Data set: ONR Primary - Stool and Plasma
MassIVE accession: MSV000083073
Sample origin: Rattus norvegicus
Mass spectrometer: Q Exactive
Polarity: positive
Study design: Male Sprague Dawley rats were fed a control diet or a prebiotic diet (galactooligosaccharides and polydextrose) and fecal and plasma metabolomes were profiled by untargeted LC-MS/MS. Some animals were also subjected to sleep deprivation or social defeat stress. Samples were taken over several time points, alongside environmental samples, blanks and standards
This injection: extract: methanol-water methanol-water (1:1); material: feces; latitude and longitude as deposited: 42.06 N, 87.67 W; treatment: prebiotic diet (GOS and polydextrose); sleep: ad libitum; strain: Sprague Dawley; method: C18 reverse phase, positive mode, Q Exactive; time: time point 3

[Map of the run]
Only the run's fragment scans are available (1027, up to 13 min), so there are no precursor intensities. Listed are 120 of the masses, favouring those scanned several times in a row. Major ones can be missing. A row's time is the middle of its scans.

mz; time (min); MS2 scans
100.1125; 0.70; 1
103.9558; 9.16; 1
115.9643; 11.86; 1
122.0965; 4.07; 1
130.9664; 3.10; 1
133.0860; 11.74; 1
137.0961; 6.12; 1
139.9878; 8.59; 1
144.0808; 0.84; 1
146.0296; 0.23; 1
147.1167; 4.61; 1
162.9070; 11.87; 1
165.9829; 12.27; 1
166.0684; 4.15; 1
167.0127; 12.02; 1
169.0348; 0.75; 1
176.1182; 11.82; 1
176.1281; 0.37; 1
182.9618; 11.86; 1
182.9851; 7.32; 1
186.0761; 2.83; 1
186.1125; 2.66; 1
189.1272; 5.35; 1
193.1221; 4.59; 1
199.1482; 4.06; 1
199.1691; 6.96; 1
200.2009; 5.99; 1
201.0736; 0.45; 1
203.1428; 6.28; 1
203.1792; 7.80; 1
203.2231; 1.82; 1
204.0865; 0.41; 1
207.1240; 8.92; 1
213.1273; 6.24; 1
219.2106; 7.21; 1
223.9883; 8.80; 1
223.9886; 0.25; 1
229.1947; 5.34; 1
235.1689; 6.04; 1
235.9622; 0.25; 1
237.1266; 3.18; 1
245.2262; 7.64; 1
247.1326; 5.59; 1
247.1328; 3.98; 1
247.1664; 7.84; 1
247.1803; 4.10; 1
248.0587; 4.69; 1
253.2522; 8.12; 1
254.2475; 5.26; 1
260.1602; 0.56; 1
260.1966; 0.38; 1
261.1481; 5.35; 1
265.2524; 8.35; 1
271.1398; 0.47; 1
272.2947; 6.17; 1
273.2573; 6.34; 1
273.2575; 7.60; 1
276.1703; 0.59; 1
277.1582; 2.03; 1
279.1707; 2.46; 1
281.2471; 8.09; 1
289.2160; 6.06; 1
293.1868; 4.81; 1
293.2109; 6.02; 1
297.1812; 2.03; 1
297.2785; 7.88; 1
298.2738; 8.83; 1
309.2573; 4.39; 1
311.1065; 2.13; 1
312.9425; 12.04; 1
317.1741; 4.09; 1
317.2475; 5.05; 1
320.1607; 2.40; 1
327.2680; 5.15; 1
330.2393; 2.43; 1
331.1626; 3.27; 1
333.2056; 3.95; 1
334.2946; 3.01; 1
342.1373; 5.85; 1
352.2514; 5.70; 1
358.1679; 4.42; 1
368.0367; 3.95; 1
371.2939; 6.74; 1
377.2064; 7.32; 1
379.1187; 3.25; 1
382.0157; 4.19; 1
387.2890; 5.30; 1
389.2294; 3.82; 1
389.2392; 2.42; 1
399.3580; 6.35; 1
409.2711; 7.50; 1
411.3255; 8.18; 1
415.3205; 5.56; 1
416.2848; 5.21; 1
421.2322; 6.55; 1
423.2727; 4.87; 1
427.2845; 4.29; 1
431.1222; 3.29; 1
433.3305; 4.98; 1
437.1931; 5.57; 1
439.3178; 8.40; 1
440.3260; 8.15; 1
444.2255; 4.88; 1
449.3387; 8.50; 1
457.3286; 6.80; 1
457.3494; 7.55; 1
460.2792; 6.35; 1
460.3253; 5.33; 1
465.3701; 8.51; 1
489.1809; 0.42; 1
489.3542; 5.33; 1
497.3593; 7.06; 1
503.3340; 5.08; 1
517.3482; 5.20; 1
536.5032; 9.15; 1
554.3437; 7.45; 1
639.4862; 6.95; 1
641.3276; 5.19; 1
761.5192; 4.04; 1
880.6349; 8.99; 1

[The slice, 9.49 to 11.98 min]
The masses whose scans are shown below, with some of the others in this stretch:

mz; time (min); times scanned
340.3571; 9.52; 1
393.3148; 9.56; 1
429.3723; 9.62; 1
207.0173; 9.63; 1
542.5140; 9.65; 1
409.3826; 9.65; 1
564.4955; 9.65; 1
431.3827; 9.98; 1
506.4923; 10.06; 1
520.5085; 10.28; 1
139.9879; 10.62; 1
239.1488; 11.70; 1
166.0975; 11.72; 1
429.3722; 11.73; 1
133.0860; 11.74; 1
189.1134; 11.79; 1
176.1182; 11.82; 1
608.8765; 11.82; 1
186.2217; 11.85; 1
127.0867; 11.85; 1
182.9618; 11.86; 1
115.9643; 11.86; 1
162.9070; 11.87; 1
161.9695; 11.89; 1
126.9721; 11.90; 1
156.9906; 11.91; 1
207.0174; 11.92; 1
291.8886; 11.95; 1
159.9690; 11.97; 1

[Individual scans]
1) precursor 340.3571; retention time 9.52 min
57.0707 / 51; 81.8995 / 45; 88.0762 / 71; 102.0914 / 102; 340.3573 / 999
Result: The ion is C22H46NO+.
Fragment ions: 340.3573 = precursor; 102.0914 = C5H12NO+; 88.0762 = C4H10NO+; 57.0707 = C4H9+
Ranked candidates: 4-octadecylmorpholine, CCCCCCCCCCCCCCCCCCN1CCOCC1 as [M+H]+ (0.22); Docosanamide, CCCCCCCCCCCCCCCCCCCCCC(N)=O as [M+H]+ (0.10); Stearyldiethanolamine, CCCCCCCCCCCCCCCCCCN(CCO)CCO as [M+H-H2O]+ (0.08); not listed (0.60)

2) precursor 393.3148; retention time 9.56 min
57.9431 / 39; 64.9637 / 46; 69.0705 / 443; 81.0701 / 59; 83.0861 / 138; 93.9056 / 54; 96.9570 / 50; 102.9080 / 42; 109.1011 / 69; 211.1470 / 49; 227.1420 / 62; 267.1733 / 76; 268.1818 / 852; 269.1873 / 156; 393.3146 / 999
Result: The ion is C28H41O+.
Fragment ions: 393.3146 = precursor; 268.1818 = C19H24O+•; 109.1011 = C8H13+; 83.0861 = C6H11+; 81.0701 = C6H9+; 69.0705 = C5H9+
Ranked candidates for C28H40O [M+H]+: CC(C)C(C)C=CC(C)C1CC=C2C3=C(CCC21C)C1(C)CCC(=O)C=C1CC3 (in silico) (0.10); not listed (0.90)

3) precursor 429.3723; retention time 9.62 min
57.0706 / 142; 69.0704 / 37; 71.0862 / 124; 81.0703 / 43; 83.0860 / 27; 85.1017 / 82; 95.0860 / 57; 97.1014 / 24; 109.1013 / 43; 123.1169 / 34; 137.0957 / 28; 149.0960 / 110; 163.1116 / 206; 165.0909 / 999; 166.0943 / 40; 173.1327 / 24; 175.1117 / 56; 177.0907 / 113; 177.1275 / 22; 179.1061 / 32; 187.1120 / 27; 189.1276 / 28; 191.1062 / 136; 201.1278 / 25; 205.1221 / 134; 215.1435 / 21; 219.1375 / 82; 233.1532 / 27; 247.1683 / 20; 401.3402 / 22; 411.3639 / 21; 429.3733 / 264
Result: The ion is C29H49O2+.
Fragment ions: 429.3733 = precursor; 219.1375 = C14H19O2+; 205.1221 = C13H17O2+; 191.1062 = C12H15O2+; 177.0907 = C11H13O2+; 175.1117 = C12H15O+; 165.0909 = C10H13O2+; 163.1116 = C11H15O+; 149.0960 = C10H13O+; 109.1013 = C8H13+; 95.0860 = C7H11+; 85.1017 = C6H13+; 81.0703 = C6H9+; 71.0862 = C5H11+; 57.0706 = C4H9+

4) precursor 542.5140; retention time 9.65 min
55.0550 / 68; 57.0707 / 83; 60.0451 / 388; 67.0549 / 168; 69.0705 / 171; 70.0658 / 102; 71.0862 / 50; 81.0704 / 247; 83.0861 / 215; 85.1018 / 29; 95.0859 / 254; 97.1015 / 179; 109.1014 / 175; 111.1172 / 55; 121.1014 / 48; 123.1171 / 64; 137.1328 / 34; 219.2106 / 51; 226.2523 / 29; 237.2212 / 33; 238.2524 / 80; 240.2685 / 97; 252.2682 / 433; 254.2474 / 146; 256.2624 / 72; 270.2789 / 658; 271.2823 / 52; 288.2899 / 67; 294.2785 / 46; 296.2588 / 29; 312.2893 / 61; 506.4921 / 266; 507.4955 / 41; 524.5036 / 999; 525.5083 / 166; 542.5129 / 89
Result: Likely formula C33H67NO4 ([M+H]+, ion C33H68NO4+).
Fragment ions: 542.5129 = precursor; 524.5036 = C33H66NO3+ (loss of H2O); 312.2893 = C19H38NO2+; 288.2899 = C17H38NO2+; 270.2789 = C17H36NO+; 254.2474 = C16H32NO+; 252.2682 = C17H34N+; 240.2685 = C16H34N+; 238.2524 = C16H32N+; 219.2106 = C16H27+; 123.1171 = C9H15+; 121.1014 = C9H13+; 111.1172 = C8H15+; 109.1014 = C8H13+; 97.1015 = C7H13+; 95.0859 = C7H11+; 83.0861 = C6H11+; 81.0704 = C6H9+; 71.0862 = C5H11+; 70.0658 = C4H8N+; 69.0705 = C5H9+; 67.0549 = C5H7+; 60.0451 = C2H6NO+; 57.0707 = C4H9+; 55.0550 = C4H7+

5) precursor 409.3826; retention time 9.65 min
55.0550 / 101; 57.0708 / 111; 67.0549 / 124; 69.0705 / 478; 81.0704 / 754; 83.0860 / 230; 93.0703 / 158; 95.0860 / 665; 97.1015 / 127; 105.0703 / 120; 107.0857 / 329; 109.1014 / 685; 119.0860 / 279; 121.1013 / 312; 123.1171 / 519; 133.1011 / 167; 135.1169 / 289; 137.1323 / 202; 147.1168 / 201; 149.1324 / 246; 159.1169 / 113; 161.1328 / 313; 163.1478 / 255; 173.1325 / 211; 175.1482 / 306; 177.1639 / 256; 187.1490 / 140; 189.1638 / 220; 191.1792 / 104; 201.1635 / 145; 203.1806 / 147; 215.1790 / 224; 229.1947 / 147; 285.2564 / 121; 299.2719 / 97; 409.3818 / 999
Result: Best ion formula, uncertain: C30H49+. This spectrum alone may not be enough to confirm it.
Fragment ions: 409.3818 = precursor; 229.1947 = C17H25+; 215.1790 = C16H23+; 203.1806 = C15H23+; 201.1635 = C15H21+; 191.1792 = C14H23+; 189.1638 = C14H21+; 187.1490 = C14H19+; 177.1639 = C13H21+; 175.1482 = C13H19+; 173.1325 = C13H17+; 163.1478 = C12H19+; 161.1328 = C12H17+; 159.1169 = C12H15+; 149.1324 = C11H17+; 147.1168 = C11H15+; 137.1323 = C10H17+; 135.1169 = C10H15+; 133.1011 = C10H13+; 123.1171 = C9H15+; 121.1013 = C9H13+; 119.0860 = C9H11+; 109.1014 = C8H13+; 107.0857 = C8H11+; 105.0703 = C8H9+; 97.1015 = C7H13+; 95.0860 = C7H11+; 93.0703 = C7H9+; 83.0860 = C6H11+; 81.0704 = C6H9+; 69.0705 = C5H9+; 67.0549 = C5H7+; 57.0708 = C4H9+; 55.0550 = C4H7+

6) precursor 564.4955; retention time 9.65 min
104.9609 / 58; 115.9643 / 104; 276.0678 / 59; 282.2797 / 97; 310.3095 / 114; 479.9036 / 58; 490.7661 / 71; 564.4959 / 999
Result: Appears at about the same time as scan 4, and the two masses fit one molecule, C33H67NO4, as [M+H]+ there and [M+Na]+ here. So this ion is probably C33H67NNaO4+.

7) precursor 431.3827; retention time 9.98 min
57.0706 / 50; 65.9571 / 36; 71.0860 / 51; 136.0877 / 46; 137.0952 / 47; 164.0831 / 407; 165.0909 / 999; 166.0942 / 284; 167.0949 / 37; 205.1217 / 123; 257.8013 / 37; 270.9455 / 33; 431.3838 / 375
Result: By mass alone: 71.0860 C5H11+. Ranked ion formulas (unconfirmed): C24H51N2O4+, score 0.12. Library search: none.

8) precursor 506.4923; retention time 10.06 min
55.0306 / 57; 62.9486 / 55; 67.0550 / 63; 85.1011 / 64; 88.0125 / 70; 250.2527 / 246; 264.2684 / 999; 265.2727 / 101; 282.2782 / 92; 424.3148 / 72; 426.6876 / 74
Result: Fragments are those of a ceramide. Mass fits Cer 18:1;O2/15:0, C33H65NO3, as [M+H-H2O]+. Double-bond positions are not determined.
Fragment ions: 264.2684 = C18H34N+; 250.2527 = C17H32N+; 85.1011 = C6H13+; 67.0550 = C5H7+

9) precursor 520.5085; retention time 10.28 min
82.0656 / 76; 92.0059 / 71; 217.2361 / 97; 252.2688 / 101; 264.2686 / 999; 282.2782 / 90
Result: Level 3: Cer 18:1;O2/16:0 | C34H67NO3 | [M+H-H2O]+. Double-bond positions are not determined.
Fragment ions: 264.2686 = C18H34N+; 252.2688 = C17H34N+; 82.0656 = C5H8N+

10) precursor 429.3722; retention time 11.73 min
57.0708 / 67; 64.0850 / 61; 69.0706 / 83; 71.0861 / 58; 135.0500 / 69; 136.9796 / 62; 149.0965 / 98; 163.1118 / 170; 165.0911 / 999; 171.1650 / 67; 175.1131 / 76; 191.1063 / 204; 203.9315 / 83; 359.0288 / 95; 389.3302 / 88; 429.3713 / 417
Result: The ion is C29H49O2+.
Fragment ions: 429.3713 = precursor; 191.1063 = C12H15O2+; 165.0911 = C10H13O2+; 163.1118 = C11H15O+; 149.0965 = C10H13O+; 71.0861 = C5H11+; 69.0706 = C5H9+; 57.0708 = C4H9+

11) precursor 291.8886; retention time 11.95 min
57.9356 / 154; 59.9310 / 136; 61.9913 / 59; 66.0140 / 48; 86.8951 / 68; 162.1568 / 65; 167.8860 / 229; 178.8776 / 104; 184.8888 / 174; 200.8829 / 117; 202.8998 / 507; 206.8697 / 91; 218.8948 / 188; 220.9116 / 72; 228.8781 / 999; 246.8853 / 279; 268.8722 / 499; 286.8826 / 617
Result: Reads as inorganic or metal-containing ion.

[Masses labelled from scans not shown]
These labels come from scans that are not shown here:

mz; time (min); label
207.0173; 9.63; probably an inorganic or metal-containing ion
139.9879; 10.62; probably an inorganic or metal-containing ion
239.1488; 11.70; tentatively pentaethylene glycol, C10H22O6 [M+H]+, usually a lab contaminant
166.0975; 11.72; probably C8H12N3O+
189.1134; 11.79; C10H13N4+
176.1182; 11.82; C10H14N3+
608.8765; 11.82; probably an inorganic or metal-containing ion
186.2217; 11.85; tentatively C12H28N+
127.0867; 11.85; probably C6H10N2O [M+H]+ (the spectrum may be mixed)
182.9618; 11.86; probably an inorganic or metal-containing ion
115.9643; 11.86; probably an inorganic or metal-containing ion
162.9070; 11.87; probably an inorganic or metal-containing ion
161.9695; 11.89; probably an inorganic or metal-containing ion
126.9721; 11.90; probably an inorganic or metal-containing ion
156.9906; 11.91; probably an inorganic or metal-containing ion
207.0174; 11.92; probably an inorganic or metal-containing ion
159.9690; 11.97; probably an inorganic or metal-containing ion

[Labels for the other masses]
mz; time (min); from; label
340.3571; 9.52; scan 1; C22H46NO+
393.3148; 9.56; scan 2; C28H41O+
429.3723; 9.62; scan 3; C29H49O2+
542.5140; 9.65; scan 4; probably C33H67NO4 [M+H]+
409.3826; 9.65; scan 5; tentatively C30H49+
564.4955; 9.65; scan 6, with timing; probably [M+Na]+ of the molecule that gives 542.5140 (C33H67NO4)
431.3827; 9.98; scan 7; unknown
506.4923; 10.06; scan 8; Cer 18:1;O2/15:0, C33H65NO3 [M+H-H2O]+
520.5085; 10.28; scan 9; Cer 18:1;O2/16:0, C34H67NO3 [M+H-H2O]+
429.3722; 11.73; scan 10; C29H49O2+
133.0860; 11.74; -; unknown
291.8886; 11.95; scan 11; probably an inorganic or metal-containing ion

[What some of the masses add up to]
- At 9.65 min, 2 masses probably come from one molecule, C33H67NO4: 542.5140 [M+H]+ and 564.4955 [M+Na]+.